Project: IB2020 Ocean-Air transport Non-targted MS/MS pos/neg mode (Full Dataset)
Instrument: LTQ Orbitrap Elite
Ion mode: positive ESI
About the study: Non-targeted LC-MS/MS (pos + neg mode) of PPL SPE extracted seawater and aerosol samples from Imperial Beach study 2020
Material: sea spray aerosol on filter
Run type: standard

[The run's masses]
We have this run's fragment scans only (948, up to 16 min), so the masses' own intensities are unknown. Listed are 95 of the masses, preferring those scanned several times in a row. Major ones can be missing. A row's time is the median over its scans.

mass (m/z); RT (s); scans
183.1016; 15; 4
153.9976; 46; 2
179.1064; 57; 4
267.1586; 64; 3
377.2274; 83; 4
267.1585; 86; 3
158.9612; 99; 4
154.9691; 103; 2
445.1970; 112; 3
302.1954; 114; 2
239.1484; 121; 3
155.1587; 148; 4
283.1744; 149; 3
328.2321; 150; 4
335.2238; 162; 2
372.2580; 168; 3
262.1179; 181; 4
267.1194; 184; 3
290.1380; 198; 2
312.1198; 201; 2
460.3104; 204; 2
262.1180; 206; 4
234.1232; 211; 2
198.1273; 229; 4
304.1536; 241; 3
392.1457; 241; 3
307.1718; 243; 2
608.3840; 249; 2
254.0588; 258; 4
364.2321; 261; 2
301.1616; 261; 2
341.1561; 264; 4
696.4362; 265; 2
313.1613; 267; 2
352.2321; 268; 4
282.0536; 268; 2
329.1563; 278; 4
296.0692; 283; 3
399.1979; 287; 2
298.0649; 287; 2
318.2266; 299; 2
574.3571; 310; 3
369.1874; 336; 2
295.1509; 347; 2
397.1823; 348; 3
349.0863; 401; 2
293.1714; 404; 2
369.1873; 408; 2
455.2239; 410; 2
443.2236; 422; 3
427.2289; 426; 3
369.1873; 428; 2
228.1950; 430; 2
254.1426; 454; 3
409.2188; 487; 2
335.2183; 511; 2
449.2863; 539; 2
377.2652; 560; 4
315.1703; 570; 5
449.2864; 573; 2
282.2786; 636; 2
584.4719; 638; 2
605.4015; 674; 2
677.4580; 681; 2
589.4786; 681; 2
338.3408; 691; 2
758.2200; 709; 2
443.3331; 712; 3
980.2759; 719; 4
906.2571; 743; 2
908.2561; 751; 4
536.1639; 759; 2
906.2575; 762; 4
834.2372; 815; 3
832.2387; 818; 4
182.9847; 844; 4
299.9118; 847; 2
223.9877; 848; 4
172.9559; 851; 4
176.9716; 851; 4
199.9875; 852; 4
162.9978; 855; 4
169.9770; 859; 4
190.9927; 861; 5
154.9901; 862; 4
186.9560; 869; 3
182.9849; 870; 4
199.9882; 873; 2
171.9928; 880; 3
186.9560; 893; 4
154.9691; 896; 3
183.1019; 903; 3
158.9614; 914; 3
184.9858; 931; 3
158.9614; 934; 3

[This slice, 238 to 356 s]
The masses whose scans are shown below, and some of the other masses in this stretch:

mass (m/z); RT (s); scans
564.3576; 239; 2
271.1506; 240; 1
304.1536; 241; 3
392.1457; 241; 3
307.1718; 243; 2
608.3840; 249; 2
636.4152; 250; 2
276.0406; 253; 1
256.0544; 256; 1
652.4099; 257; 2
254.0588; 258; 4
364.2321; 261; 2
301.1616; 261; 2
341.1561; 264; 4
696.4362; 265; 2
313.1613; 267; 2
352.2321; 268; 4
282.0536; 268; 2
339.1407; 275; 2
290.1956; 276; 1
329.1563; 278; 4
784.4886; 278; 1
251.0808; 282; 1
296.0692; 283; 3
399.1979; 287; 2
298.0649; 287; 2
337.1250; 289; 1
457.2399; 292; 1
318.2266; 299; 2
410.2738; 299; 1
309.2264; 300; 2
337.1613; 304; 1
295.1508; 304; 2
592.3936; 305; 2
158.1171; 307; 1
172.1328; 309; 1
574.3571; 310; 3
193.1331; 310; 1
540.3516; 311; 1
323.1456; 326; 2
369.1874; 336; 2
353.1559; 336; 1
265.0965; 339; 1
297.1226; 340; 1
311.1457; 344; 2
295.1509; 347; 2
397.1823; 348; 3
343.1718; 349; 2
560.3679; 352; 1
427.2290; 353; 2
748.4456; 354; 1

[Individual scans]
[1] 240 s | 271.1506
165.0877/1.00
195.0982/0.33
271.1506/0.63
No annotation.

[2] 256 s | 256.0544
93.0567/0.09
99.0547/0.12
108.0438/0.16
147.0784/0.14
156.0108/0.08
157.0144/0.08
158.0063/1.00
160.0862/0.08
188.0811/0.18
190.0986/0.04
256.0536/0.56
Small ions: 99.0547 C4H7N2O+.

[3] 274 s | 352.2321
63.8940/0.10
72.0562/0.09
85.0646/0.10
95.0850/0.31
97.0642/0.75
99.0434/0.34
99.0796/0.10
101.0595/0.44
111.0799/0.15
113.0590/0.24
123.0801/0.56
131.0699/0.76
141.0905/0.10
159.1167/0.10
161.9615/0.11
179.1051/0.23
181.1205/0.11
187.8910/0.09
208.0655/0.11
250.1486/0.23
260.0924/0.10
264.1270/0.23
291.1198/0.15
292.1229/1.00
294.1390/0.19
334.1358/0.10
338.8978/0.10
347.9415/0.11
Likely formula C16H30O7 ([M+NH4]+, ion C16H34NO7+). Confidence 0.71.
Peak assignments: 179.1051: C11H15O2+; 159.1167: C12H15+; 141.0905: C8H13O2+; 131.0699: C6H11O3+; 123.0801: C8H11O+; 113.0590: C6H9O2+; 111.0799: C7H11O+; 101.0595: C5H9O2+; 99.0796: C6H11O+; 99.0434: C5H7O2+; 97.0642: C6H9O+; 95.0850: C7H11+; 85.0646: C5H9O+

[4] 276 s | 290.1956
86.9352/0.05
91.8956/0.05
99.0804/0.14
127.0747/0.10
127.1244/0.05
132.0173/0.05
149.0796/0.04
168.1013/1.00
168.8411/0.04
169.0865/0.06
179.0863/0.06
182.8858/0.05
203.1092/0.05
The ion is C14H28NO5+. This scan alone may not settle the call.

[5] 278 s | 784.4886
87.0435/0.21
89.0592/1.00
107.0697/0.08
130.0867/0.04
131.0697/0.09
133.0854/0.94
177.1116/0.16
Likely HO-PEG17-OH, OCCOCCOCCOCCOCCOCCOCCOCCOCCOCCOCCOCCOCCOCCOCCOCCOCCO (C34H70O18, [M+NH4]+). Confidence 0.87. Class: Organooxygen compounds.
Possible structures for C34H70O18 [M+NH4]+ (probability): HO-PEG17-OH, OCCOCCOCCOCCOCCOCCOCCOCCOCCOCCOCCOCCOCCOCCOCCOCCOCCO: 87%; not listed: 13%
Peak assignments: 177.1116: C8H17O4+ from *CCOCCOCCOCCO; 133.0854: C6H13O3+ from *CCOCCOCCO; 131.0697: C6H11O3+; 107.0697: C4H11O3+ from *OCCOCCO; 89.0592: C4H9O2+ from *CCOCCO; 87.0435: C4H7O2+

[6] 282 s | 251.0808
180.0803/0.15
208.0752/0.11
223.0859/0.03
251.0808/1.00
Likely formula C15H10N2O2 ([M+H]+, ion C15H11N2O2+). Confidence 0.93.
Possible structures for C15H10N2O2 [M+H]+ (probability): spiro[fluorene-9,5'-imidazolidine]-2',4'-dione, O=C1NC(=O)C2(N1)c1ccccc1-c1ccccc12: 21%; spiro[fluorene-1,5'-imidazolidine]-2',4'-dione, O=C1NC(=O)C2(C=CC=C3C2=Cc2ccccc23)N1: 13%; 10-methylpyrrolo[3,4-a]carbazole-1,3-dione, Cn1c2ccccc2c2ccc3c(c21)C(=O)NC3=O: 4%; 4,4'-Diphenylmethane diisocyanate, O=C=Nc1ccc(Cc2ccc(N=C=O)cc2)cc1: 4%; not listed: 58%
Peak assignments: 251.0808: C15H11N2O2+ precursor; 223.0859: C14H11N2O+; 208.0752: C14H10NO+; 180.0803: C13H10N+

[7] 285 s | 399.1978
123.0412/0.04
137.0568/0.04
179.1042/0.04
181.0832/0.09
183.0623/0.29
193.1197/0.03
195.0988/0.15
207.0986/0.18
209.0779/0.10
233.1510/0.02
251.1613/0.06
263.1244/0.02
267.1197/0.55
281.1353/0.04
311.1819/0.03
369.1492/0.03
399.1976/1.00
Likely formula C18H32O8 ([M+Na]+, ion C18H32NaO8+). Confidence 0.98.
Peak assignments: 399.1976: C18H32NaO8+ precursor; 311.1819: C15H28NaO5+; 281.1353: C13H22NaO5+; 267.1197: C12H20NaO5+; 263.1244: C13H20NaO4+; 251.1613: C13H24NaO3+; 233.1510: C13H22NaO2+; 209.0779: C9H14NaO4+; 207.0986: C10H16NaO3+; 195.0988: C9H16NaO3+; 193.1197: C10H18NaO2+; 183.0623: C7H12NaO4+; 181.0832: C8H14NaO3+; 179.1042: C9H16NaO2+; 137.0568: C6H10NaO2+; 123.0412: C5H8NaO2+

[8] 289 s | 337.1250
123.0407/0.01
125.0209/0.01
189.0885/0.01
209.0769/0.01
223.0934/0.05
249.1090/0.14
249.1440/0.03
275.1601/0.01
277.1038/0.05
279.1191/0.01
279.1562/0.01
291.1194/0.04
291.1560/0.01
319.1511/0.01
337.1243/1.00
Likely formula C15H22O7 ([M+Na]+, ion C15H22NaO7+). Confidence 0.98.
Peak assignments: 337.1243: C15H22NaO7+ precursor; 291.1194: C14H20NaO5+; 279.1191: C13H20NaO5+; 277.1038: C13H18NaO5+; 249.1090: C12H18NaO4+; 223.0934: C10H16NaO4+; 209.0769: C9H14NaO4+; 189.0885: C10H14NaO2+; 125.0209: C4H6NaO3+; 123.0407: C5H8NaO2+

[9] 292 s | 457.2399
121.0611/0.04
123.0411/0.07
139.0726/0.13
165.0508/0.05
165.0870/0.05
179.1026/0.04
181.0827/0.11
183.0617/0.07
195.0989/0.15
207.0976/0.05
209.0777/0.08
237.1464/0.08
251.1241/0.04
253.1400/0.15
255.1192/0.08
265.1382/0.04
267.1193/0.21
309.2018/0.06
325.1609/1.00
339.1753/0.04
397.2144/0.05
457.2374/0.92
Likely formula C21H38O9 ([M+Na]+, ion C21H38NaO9+). Confidence 0.91.
Peak assignments: 457.2374: C21H38NaO9+ precursor; 325.1609: C15H26NaO6+; 309.2018: C16H30NaO4+; 267.1193: C12H20NaO5+; 255.1192: C11H20NaO5+; 253.1400: C12H22NaO4+; 251.1241: C12H20NaO4+; 209.0777: C9H14NaO4+; 207.0976: C10H16NaO3+; 195.0989: C9H16NaO3+; 183.0617: C7H12NaO4+; 181.0827: C8H14NaO3+; 179.1026: C9H16NaO2+; 165.0508: C7H10NaO3+; 139.0726: C6H12NaO2+; 123.0411: C5H8NaO2+; 121.0611: C6H10NaO+

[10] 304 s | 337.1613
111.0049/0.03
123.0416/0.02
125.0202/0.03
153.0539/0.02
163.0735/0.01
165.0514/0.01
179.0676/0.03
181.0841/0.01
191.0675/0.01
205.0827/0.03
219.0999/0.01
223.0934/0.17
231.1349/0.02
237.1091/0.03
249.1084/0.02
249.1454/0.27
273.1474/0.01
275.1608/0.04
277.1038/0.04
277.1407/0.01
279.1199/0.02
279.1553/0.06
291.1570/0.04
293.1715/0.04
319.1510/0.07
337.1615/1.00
Likely formula C16H26O6 ([M+Na]+, ion C16H26NaO6+). Confidence 0.97.
Peak assignments: 337.1615: C16H26NaO6+ precursor; 319.1510: C16H24NaO5+; 293.1715: C15H26NaO4+; 279.1553: C14H24NaO4+; 279.1199: C13H20NaO5+; 277.1407: C14H22NaO4+; 277.1038: C13H18NaO5+; 275.1608: C15H24NaO3+; 249.1454: C13H22NaO3+; 249.1084: C12H18NaO4+; 237.1091: C11H18NaO4+; 231.1349: C13H20NaO2+; 223.0934: C10H16NaO4+; 219.0999: C13H15O3+; 205.0827: C10H14NaO3+; 191.0675: C9H12NaO3+; 179.0676: C8H12NaO3+; 165.0514: C7H10NaO3+; 153.0539: C8H9O3+; 125.0202: C4H6NaO3+; 123.0416: C5H8NaO2+; 111.0049: C3H4NaO3+

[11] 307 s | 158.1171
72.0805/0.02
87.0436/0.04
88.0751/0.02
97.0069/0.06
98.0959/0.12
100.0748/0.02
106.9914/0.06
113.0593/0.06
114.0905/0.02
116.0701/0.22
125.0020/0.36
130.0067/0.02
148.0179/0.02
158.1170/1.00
Best ion formula, uncertain: C8H16NO2+.

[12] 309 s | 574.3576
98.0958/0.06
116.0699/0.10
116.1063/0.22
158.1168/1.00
The ion is C29H52NO10+. Confidence 0.99. Class: Organooxygen compounds.
Peak assignments: 158.1168: C8H16NO2+; 116.1063: C6H14NO+; 116.0699: C5H10NO2+; 98.0958: C6H12N+

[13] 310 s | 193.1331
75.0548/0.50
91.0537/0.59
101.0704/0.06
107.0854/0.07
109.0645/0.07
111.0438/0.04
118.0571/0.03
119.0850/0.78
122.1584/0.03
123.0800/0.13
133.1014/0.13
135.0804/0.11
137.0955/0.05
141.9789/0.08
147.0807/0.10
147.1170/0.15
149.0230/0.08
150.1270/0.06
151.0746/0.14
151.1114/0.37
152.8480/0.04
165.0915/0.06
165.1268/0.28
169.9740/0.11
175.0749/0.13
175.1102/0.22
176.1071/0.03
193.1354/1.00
Ranked ion formulas (unconfirmed): C11H17N2O+, score 0.68. Top candidate: [M+H]+ of C11H16N2O. Assuming C11H17N2O+: assigned product ions: 176.1071 C11H14NO+, 151.1114 C10H15O+, 150.1270 C10H16N+, 147.0807 C10H11O+, 137.0955 C9H13O+, 135.0804 C9H11O+, 133.1014 C10H13+, 123.0800 C8H11O+, 119.0850 C9H11+, 109.0645 C7H9O+, 107.0854 C8H11+, 101.0704 C4H9N2O+, 91.0537 C7H7+, 75.0548 C2H7N2O+.

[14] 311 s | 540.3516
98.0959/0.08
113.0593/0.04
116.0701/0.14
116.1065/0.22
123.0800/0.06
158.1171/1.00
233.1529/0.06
The ion is C29H50NO8+. Confidence 1.00. Class: Organooxygen compounds.
Peak assignments: 233.1529: C15H21O2+; 158.1171: C8H16NO2+; 123.0800: C8H11O+; 116.1065: C6H14NO+; 116.0701: C5H10NO2+; 113.0593: C6H9O2+; 98.0959: C6H12N+

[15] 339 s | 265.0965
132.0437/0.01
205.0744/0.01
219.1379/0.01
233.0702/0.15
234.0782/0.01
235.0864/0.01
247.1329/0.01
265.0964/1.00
The ion is C16H13N2O2+. Confidence 0.99.
Peak assignments: 265.0964: C16H13N2O2+ precursor; 235.0864: C15H11N2O+; 233.0702: C15H9N2O+; 205.0744: C14H9N2+; 132.0437: C8H6NO+

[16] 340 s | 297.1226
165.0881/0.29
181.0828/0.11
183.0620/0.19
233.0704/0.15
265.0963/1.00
Best ion formula, uncertain: C17H17N2O3+. Confidence 0.61.
Peak assignments: 265.0963: C16H13N2O2+; 233.0704: C15H9N2O+

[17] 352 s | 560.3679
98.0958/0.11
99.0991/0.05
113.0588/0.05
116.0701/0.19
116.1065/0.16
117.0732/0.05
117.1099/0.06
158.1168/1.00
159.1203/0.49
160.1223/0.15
Small ions: 158.1168 C8H16NO2+, 116.1065 C6H14NO+, 116.0701 C5H10NO2+, 113.0588 C6H9O2+, 98.0958 C6H12N+.

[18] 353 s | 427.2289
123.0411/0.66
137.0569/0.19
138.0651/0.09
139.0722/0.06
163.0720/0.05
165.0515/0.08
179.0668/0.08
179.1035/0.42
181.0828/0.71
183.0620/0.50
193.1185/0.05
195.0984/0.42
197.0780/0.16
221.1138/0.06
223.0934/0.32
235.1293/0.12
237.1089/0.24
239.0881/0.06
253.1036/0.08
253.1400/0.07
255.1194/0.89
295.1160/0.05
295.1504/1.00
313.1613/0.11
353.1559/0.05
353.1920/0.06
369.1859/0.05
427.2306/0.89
Likely formula C20H36O8 ([M+Na]+, ion C20H36NaO8+). Confidence 0.98.
Peak assignments: 427.2306: C20H36NaO8+ precursor; 369.1859: C17H30NaO7+; 353.1920: C17H30NaO6+; 353.1559: C16H26NaO7+; 313.1613: C14H26NaO6+; 295.1504: C14H24NaO5+; 255.1194: C11H20NaO5+; 253.1400: C12H22NaO4+; 253.1036: C11H18NaO5+; 239.0881: C10H16NaO5+; 237.1089: C11H18NaO4+; 235.1293: C12H20NaO3+; 223.0934: C10H16NaO4+; 221.1138: C11H18NaO3+; 197.0780: C8H14NaO4+; 195.0984: C9H16NaO3+; 193.1185: C10H18NaO2+; 183.0620: C7H12NaO4+; 181.0828: C8H14NaO3+; 179.1035: C9H16NaO2+; 179.0668: C8H12NaO3+; 165.0515: C7H10NaO3+; 163.0720: C8H12NaO2+; 139.0722: C6H12NaO2+; 137.0569: C6H10NaO2+; 123.0411: C5H8NaO2+

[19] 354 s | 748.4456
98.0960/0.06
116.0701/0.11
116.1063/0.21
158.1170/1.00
The ion is C37H66NO14+. Confidence 0.95.
Peak assignments: 158.1170: C8H16NO2+; 116.1063: C6H14NO+; 116.0701: C5H10NO2+; 98.0960: C6H12N+

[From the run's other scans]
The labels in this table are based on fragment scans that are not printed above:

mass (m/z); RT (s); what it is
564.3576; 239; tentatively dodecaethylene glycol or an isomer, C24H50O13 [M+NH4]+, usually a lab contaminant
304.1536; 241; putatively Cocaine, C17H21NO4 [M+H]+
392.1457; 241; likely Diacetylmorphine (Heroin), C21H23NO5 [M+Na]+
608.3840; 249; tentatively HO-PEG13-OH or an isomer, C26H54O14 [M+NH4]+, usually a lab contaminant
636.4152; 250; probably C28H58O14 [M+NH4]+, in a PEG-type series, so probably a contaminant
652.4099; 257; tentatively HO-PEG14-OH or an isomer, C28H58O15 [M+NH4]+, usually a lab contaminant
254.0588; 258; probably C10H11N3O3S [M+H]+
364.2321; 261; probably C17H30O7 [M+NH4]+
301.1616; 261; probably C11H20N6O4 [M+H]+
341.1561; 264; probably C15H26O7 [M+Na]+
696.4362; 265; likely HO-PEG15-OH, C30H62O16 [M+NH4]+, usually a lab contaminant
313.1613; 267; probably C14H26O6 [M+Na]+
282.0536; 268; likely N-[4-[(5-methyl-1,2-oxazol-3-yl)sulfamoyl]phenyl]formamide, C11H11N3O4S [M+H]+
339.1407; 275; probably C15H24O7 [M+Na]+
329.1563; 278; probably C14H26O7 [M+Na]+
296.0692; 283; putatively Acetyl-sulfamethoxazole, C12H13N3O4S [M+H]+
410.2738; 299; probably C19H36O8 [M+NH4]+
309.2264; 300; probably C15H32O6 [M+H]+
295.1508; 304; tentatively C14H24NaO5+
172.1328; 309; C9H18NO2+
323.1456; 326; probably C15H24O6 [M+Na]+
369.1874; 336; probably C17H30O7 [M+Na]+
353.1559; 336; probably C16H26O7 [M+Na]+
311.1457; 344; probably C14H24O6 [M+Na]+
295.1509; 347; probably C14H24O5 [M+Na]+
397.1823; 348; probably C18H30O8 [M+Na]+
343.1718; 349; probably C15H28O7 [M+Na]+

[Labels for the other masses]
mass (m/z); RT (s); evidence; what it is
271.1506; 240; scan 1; unlabelled
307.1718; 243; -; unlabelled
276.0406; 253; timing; probably [M+Na]+ of the molecule that gives 254.0588 (C10H11N3O3S)
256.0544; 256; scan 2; unlabelled
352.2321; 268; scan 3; probably C16H30O7 [M+NH4]+
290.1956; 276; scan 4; probably C14H28NO5+
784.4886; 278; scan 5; likely HO-PEG17-OH, C34H70O18 [M+NH4]+, usually a lab contaminant
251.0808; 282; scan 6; probably C15H10N2O2 [M+H]+
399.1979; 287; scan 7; probably C18H32O8 [M+Na]+
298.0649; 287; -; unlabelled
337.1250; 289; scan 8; probably C15H22O7 [M+Na]+
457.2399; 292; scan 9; probably C21H38O9 [M+Na]+
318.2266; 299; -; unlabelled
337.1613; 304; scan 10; probably C16H26O6 [M+Na]+
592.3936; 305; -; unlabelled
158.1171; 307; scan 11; tentatively C8H16NO2+
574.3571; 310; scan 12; C29H52NO10+
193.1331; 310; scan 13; unlabelled
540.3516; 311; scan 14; C29H50NO8+
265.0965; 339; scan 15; C16H13N2O2+
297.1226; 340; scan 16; tentatively C17H17N2O3+
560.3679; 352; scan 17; unlabelled
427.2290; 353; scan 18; probably C20H36O8 [M+Na]+
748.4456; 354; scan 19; C37H66NO14+

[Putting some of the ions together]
- At 258 s, 2 masses probably come from one molecule, C10H11N3O3S: 254.0588 [M+H]+ and 276.0406 [M+Na]+.